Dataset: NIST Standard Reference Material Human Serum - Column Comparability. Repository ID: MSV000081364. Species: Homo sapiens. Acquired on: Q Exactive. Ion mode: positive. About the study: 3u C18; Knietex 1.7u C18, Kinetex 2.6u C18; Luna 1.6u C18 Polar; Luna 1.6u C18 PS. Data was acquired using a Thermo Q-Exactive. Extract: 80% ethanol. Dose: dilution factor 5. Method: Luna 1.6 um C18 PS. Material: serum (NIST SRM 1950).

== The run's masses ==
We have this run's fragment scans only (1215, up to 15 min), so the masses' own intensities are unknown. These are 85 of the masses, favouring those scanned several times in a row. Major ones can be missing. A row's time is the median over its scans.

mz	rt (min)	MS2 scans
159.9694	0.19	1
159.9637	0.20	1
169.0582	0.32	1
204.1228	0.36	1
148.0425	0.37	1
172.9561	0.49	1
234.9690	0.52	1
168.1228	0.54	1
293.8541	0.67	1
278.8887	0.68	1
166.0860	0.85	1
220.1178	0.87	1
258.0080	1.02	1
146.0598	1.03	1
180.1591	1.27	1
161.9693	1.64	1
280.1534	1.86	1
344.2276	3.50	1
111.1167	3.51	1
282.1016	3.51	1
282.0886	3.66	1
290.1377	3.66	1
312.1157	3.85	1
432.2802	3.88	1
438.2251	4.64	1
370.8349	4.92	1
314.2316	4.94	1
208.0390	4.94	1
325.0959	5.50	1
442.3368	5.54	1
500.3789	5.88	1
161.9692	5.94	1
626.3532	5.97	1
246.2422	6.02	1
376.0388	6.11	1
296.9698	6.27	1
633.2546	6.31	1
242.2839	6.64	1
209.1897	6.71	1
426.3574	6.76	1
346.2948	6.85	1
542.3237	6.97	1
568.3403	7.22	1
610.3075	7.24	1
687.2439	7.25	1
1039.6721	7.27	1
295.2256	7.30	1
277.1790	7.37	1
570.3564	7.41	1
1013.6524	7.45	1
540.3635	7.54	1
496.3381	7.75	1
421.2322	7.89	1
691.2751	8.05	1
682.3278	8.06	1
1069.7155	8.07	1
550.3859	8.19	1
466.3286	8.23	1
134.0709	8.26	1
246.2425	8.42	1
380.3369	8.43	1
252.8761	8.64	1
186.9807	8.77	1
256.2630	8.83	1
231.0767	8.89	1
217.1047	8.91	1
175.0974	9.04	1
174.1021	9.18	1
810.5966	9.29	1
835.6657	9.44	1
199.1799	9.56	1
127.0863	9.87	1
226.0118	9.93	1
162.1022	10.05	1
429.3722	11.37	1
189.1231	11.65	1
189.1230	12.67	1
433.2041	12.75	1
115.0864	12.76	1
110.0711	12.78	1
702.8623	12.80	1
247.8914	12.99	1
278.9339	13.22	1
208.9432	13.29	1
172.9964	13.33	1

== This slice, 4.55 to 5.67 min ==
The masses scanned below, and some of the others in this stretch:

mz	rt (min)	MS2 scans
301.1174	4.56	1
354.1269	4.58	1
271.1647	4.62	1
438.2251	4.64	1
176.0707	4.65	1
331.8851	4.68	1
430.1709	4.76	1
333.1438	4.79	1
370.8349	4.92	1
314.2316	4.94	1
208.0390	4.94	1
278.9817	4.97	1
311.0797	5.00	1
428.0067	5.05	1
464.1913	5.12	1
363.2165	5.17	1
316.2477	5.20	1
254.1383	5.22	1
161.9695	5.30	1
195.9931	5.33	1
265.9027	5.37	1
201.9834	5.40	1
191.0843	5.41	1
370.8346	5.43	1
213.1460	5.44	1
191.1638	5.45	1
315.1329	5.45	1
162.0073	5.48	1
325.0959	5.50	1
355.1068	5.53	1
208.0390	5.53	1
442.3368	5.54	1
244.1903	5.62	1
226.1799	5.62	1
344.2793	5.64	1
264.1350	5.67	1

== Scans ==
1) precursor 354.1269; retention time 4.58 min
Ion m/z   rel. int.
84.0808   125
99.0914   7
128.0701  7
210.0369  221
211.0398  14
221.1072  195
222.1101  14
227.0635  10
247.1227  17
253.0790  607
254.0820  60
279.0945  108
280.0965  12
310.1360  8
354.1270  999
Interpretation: Ion C19H20N3O2S+, likely [M+H]+ of C19H19N3O2S; structure open. Confidence 0.99. Likely class: Benzothiazepines.
Candidates for C19H19N3O2S [M+H]+, with the chance of each: O=C(O)CN1CCN(C2=Nc3ccccc3Sc3ccccc32)CC1 (in silico): 20%; none of these: 80%
Fragment ions: 354.1270 precursor; 279.0945 C17H15N2S+ (loss of C2H5NO2); 253.0790 C15H13N2S+; 221.1072 C15H13N2+; 210.0369 C13H8NS+; 84.0808 C5H10N+

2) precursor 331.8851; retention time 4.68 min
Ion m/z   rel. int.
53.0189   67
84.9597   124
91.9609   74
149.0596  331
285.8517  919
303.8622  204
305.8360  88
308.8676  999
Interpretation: Reads as inorganic or metal-containing ion. Confidence 0.80.

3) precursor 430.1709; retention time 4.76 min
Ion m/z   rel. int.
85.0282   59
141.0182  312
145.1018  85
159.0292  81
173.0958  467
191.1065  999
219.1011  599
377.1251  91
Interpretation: Ion C19H28NO10+, likely [M+NH4]+ of C19H24O10; structure open. Confidence 0.97.
Candidates for C19H24O10 [M+NH4]+, with the chance of each: CC(Cc1ccc(C(C)C(=O)OC2OC(C(=O)O)C(O)C(O)C2O)cc1)C(=O)O: 14%; CC(Cc1ccc(C(C)C(=O)O)cc1)C(=O)OC1OC(C(=O)O)C(O)C(O)C1O (in silico): 4%; none of these: 82%
Fragment ions: 219.1011 C13H15O3+; 191.1065 C12H15O2+; 173.0958 C12H13O+; 159.0292 C6H7O5+; 145.1018 C11H13+; 141.0182 C6H5O4+; 85.0282 C4H5O2+

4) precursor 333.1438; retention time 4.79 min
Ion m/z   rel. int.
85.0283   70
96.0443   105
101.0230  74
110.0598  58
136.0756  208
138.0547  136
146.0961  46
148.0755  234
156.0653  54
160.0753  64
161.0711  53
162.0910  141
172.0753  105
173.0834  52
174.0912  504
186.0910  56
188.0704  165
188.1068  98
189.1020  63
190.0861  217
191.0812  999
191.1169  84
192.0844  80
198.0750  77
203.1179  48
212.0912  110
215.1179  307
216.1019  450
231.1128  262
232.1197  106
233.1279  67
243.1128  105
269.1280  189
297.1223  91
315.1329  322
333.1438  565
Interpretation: Ion C17H21N2O5+, likely [M+H]+ of C17H20N2O5; structure open. Confidence 0.87.
Fragment ions: 333.1438 precursor; 315.1329 C17H19N2O4+ (loss of H2O); 297.1223 C17H17N2O3+ (loss of 2 H2O); 269.1280 C16H17N2O2+ (loss of CH2O2 + H2O); 243.1128 C14H15N2O2+ (loss of C3H6O3); 233.1279 C13H17N2O2+; 232.1197 C13H16N2O2+•; 231.1128 C13H15N2O2+; 216.1019 C13H14NO2+; 215.1179 C13H15N2O+; 212.0912 C10H14NO4+; 203.1179 C12H15N2O+; 198.0750 C9H12NO4+; 191.1169 C11H15N2O+; 191.0812 C10H11N2O2+; 190.0861 C11H12NO2+; 189.1020 C11H13N2O+; 188.1068 C12H14NO+; 188.0704 C11H10NO2+; 186.0910 C12H12NO+; 174.0912 C11H12NO+; 172.0753 C11H10NO+; 162.0910 C10H12NO+; 161.0711 C9H9N2O+; 160.0753 C10H10NO+; 156.0653 C7H10NO3+; 148.0755 C9H10NO+; 146.0961 C10H12N+; 138.0547 C7H8NO2+; 136.0756 C8H10NO+; 110.0598 C6H8NO+; 101.0230 C4H5O3+; 96.0443 C5H6NO+; 85.0283 C4H5O2+

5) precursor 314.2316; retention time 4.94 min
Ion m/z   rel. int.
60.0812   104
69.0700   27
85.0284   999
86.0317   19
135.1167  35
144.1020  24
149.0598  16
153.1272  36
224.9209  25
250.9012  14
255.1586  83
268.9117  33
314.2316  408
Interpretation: C17H32NO4, seen as [M]+: CAR 10:1. Class: acylcarnitine.
Fragment ions: 314.2316 precursor; 255.1586 C14H23O4+ (loss of C3H9N); 153.1272 C10H17O+; 135.1167 C10H15+; 85.0284 C4H5O2+; 60.0812 C3H10N+

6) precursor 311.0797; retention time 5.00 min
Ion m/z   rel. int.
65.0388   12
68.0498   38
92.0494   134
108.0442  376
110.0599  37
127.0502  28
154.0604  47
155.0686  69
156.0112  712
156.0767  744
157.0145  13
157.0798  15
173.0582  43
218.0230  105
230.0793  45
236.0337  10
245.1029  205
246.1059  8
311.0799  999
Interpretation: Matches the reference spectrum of Sulfadimethoxine. Formula C12H14N4O4S, ion [M+H]+, structure COc1cc(NS(=O)(=O)c2ccc(N)cc2)nc(OC)n1. The spectrum does not separate it from Sulfadoxine (COc1ncnc(NS(=O)(=O)c2ccc(N)cc2)c1OC).
Fragment ions: 311.0799 precursor; 245.1029 C12H13N4O2+ (loss of H2O2S); 218.0230 C6H8N3O4S+ (loss of C6H7N); 156.0767 C6H10N3O2+; 156.0112 C6H6NO2S+; 154.0604 C6H8N3O2+; 127.0502 C5H7N2O2+; 110.0599 C6H8NO+; 108.0442 C6H6NO+; 92.0494 C6H6N+; 65.0388 C5H5+

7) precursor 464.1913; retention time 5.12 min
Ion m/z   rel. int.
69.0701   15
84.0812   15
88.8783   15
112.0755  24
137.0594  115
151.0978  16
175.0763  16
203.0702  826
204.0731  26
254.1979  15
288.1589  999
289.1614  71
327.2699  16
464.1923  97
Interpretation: Ion C23H30NO9+, likely [M+H]+ of C23H29NO9; structure open. Confidence 0.99. Likely class: Organooxygen compounds.
Candidates for C23H29NO9 [M+H]+, with the chance of each: COc1cc(C=CC=CC(=O)N2CCCCC2)ccc1OC1OC(C(=O)O)C(O)C(O)C1O (in silico): 21%; COc1ccc(C=CC=CC(=O)N2CCCCC2)cc1OC1OC(C(=O)O)C(O)C(O)C1O (in silico): 3%; none of these: 76%
Fragment ions: 464.1923 precursor; 288.1589 C17H22NO3+; 203.0702 C12H11O3+; 137.0594 C8H9O2+

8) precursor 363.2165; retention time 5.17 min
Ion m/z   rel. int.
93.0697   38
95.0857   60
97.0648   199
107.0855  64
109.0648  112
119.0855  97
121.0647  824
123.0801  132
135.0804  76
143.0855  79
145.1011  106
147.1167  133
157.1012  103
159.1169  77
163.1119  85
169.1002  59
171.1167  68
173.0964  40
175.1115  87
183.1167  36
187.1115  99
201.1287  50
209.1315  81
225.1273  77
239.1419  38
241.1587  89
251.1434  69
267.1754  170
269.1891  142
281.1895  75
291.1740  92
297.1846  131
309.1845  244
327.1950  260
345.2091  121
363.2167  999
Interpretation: Neutral formula C21H30O5 ([M+H]+); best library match Hydrocortisone, SMILES CC12CCC(=O)C=C1CCC1C2C(O)CC2(C)C1CCC2(O)C(=O)CO. Class: Steroids and steroid derivatives.
Fragment ions: 363.2167 precursor; 327.1950 C21H27O3+ (loss of 2 H2O); 309.1845 C21H25O2+ (loss of 3 H2O); 297.1846 C20H25O2+; 291.1740 C21H23O+; 281.1895 C20H25O+; 269.1891 C19H25O+ (loss of C2H6O4); 251.1434 C18H19O+; 241.1587 C17H21O+; 187.1115 C13H15O+; 183.1167 C14H15+; 175.1115 C12H15O+; 173.0964 C12H13O+; 171.1167 C13H15+; 169.1002 C13H13+; 163.1119 C11H15O+; 159.1169 C12H15+; 157.1012 C12H13+; 147.1167 C11H15+; 145.1011 C11H13+; 143.0855 C11H11+; 135.0804 C9H11O+; 123.0801 C8H11O+; 121.0647 C8H9O+; 119.0855 C9H11+; 109.0648 C7H9O+; 97.0648 C6H9O+; 93.0697 C7H9+

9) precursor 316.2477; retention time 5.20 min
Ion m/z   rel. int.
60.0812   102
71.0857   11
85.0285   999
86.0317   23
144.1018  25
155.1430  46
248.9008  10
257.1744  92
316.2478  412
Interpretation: Lipid CAR 10:0 (C17H33NO4, [M+H]+), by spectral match.
Fragment ions: 316.2478 precursor; 257.1744 C14H25O4+ (loss of C3H9N); 155.1430 C10H19O+; 144.1018 C7H14NO2+; 85.0285 C4H5O2+; 71.0857 C5H11+; 60.0812 C3H10N+

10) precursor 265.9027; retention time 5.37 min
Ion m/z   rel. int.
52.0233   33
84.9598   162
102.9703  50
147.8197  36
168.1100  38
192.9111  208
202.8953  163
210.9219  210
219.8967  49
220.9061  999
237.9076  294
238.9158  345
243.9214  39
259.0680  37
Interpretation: Reads as inorganic or metal-containing ion. Confidence 0.80.

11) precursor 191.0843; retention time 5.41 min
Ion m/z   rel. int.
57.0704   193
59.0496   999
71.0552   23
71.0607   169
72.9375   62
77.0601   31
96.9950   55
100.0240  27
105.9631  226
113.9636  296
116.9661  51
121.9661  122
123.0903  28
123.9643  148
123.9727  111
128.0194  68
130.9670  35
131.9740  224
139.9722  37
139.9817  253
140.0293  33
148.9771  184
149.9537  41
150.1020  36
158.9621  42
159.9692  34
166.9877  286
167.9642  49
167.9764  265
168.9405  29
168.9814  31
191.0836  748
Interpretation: Unknown.

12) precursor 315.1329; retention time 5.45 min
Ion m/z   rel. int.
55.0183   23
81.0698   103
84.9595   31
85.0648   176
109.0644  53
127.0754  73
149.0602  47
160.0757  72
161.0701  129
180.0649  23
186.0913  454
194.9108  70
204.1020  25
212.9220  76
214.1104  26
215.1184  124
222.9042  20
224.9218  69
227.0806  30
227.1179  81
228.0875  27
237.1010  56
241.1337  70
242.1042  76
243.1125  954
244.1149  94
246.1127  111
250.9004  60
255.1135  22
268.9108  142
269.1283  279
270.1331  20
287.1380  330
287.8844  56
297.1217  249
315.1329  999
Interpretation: Ion formula C17H19N2O4+; adduct and structure open. Confidence 0.98.
Fragment ions: 315.1329 precursor; 287.1380 C16H19N2O3+ (loss of CO); 269.1283 C16H17N2O2+ (loss of CH2O2); 246.1127 C14H16NO3+ (loss of C3H3NO); 243.1125 C14H15N2O2+ (loss of C3H4O2); 241.1337 C15H17N2O+ (loss of C2H2O3); 237.1010 C15H13N2O+ (loss of C2H6O3); 227.1179 C14H15N2O+ (loss of C3H4O3); 215.1184 C13H15N2O+; 186.0913 C12H12NO+; 161.0701 C9H9N2O+; 160.0757 C10H10NO+; 149.0602 C9H9O2+; 127.0754 C7H11O2+; 109.0644 C7H9O+; 85.0648 C5H9O+; 81.0698 C6H9+

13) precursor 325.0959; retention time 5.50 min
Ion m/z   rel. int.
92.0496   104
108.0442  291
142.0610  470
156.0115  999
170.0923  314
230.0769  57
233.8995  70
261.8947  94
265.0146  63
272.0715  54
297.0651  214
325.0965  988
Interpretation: Ion C13H17N4O4S+, likely [M+H]+ of C13H16N4O4S; structure open. Confidence 0.99. Likely class: Benzene and substituted derivatives.
Candidates for C13H16N4O4S [M+H]+, with the chance of each: CCOc1nc(NS(=O)(=O)c2ccc(N)cc2)cc(OC)n1 (in silico): 9%; CCOc1cc(NS(=O)(=O)c2ccc(N)cc2)nc(OC)n1 (in silico): 5%; CCOc1cc(OC)nc(NS(=O)(=O)c2ccc(N)cc2)n1 (in silico): 3%; none of these: 83%
Fragment ions: 325.0965 precursor; 297.0651 C11H13N4O4S+ (loss of C2H4); 170.0923 C7H12N3O2+; 156.0115 C6H6NO2S+; 142.0610 C5H8N3O2+; 108.0442 C6H6NO+; 92.0496 C6H6N+

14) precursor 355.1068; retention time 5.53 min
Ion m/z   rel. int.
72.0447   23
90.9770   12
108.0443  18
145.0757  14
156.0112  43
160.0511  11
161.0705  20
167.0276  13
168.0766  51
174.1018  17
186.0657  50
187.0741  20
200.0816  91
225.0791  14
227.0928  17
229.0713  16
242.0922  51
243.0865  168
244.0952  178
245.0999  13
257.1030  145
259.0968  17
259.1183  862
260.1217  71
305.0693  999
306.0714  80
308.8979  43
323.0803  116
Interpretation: Ion C14H19N4O5S+, likely [M+H]+ of C14H18N4O5S; structure open. Confidence 0.97.
Fragment ions: 323.0803 C13H15N4O4S+ (loss of CH4O); 305.0693 C13H13N4O3S+; 259.1183 C13H15N4O2+ (loss of CH4O3S); 257.1030 C13H13N4O2+; 244.0952 C12H12N4O2+•; 243.0865 C12H11N4O2+; 242.0922 C13H12N3O2+; 200.0816 C11H10N3O+; 186.0657 C10H8N3O+; 168.0766 C7H10N3O2+; 156.0112 C6H6NO2S+

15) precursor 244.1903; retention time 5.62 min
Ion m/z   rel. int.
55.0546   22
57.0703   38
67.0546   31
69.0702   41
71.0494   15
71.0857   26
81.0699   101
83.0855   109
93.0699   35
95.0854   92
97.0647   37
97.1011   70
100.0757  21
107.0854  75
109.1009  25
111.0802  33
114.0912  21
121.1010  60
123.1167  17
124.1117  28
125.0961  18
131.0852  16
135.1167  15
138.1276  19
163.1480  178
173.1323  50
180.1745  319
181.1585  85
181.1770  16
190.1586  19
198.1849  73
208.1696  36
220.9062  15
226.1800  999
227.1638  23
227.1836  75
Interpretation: Ion C13H26NO3+, likely [M+H]+ of C13H25NO3; structure open. Confidence 0.99.
Candidates for C13H25NO3 [M+H]+, with the chance of each: 13-amino-13-oxotridecanoic acid, NC(=O)CCCCCCCCCCCC(=O)O (in silico): 21%; none of these: 79%
Fragment ions: 226.1800 C13H24NO2+ (loss of H2O); 198.1849 C12H24NO+ (loss of CH2O2); 181.1585 C12H21O+ (loss of CH5NO2); 180.1745 C12H22N+ (loss of CH2O2 + H2O); 173.1323 C13H17+; 163.1480 C12H19+; 121.1010 C9H13+; 107.0854 C8H11+; 97.1011 C7H13+; 95.0854 C7H11+; 83.0855 C6H11+; 81.0699 C6H9+; 69.0702 C5H9+

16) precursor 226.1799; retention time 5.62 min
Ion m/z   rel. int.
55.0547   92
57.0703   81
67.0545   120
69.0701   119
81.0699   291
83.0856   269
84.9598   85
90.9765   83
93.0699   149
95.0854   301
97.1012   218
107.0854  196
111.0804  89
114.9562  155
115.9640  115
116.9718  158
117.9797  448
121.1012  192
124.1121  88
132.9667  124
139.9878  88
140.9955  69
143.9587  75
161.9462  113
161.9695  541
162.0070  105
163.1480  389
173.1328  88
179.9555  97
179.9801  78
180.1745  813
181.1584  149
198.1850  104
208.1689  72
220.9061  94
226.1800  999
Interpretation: Comes out with scan 15, and the two masses fit one molecule, C13H25NO3, as [M+H]+ there and [M+H-H2O]+ here. The ion is then C13H24NO2+.
Candidates, with the chance of each: 13-amino-13-oxotridecanoic acid, NC(=O)CCCCCCCCCCCC(=O)O as [M+H-H2O]+ (in silico): 9%; azacyclotetradecane-2,14-dione, O=C1CCCCCCCCCCCC(=O)N1 as [M+H]+: 5%; none of these: 86%
Fragment ions: 226.1800 precursor; 208.1689 C13H22NO+ (loss of H2O); 198.1850 C12H24NO+ (loss of CO); 181.1584 C12H21O+ (loss of CH3NO); 180.1745 C12H22N+ (loss of CH2O2); 173.1328 C13H17+ (loss of 2 H2O + NH3); 163.1480 C12H19+ (loss of CH5NO2); 124.1121 C8H14N+; 121.1012 C9H13+; 111.0804 C7H11O+; 107.0854 C8H11+; 97.1012 C7H13+; 95.0854 C7H11+; 93.0699 C7H9+; 83.0856 C6H11+; 81.0699 C6H9+; 69.0701 C5H9+; 67.0545 C5H7+; 57.0703 C4H9+; 55.0547 C4H7+

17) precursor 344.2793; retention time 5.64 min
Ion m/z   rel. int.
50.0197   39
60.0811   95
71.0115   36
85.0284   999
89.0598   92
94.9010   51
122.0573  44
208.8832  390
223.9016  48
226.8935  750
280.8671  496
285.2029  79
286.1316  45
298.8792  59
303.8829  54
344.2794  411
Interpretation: Ion formula C19H38NO4+; adduct and structure open. Much of the strong signal is not assigned to this ion.

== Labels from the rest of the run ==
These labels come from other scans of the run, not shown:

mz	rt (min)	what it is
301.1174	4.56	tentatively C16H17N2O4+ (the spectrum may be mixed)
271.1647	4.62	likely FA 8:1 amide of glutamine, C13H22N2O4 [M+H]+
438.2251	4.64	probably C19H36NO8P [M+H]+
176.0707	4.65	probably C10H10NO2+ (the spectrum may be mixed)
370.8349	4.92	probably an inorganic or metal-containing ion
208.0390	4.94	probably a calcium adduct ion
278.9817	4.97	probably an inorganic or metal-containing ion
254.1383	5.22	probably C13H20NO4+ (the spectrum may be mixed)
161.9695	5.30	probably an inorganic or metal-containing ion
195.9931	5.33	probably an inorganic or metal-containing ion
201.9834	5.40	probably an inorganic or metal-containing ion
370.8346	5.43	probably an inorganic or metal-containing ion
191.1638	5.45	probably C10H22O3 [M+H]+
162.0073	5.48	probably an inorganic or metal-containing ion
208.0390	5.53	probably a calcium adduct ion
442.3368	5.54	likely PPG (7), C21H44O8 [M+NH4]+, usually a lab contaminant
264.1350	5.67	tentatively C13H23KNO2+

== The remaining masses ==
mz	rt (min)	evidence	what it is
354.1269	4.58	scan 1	probably C19H19N3O2S [M+H]+
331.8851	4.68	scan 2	probably an inorganic or metal-containing ion
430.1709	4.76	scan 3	probably C19H24O10 [M+NH4]+
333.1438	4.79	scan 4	probably C17H20N2O5 [M+H]+
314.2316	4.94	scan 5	putatively CAR 10:1, C17H32NO4 [M]+
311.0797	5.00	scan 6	putatively Sulfadimethoxine or an isomer, C12H14N4O4S [M+H]+, often an added standard
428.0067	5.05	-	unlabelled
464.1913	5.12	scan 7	probably C23H29NO9 [M+H]+
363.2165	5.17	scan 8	putatively Hydrocortisone, C21H30O5 [M+H]+
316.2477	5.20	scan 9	putatively CAR 10:0, C17H33NO4 [M+H]+
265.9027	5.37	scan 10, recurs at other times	probably an inorganic or metal-containing ion (perhaps background, or a peak's tail)
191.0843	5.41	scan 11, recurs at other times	unlabelled (perhaps background, or a peak's tail)
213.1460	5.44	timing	probably [M+Na]+ of the molecule that gives 191.1638 (C10H22O3)
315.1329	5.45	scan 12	C17H19N2O4+
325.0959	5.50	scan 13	probably C13H16N4O4S [M+H]+
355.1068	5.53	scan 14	probably C14H18N4O5S [M+H]+
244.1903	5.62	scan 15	probably C13H25NO3 [M+H]+
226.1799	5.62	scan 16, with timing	probably [M+H-H2O]+ of the molecule that gives 244.1903 (C13H25NO3)
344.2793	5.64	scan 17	probably C19H38NO4+ (the spectrum may be mixed)

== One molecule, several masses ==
- At 5.45 min, 2 masses probably come from one molecule, C10H22O3: 191.1638 [M+H]+ and 213.1460 [M+Na]+.
- At 5.62 min, 2 masses probably come from one molecule, C13H25NO3: 244.1903 [M+H]+ and 226.1799 [M+H-H2O]+.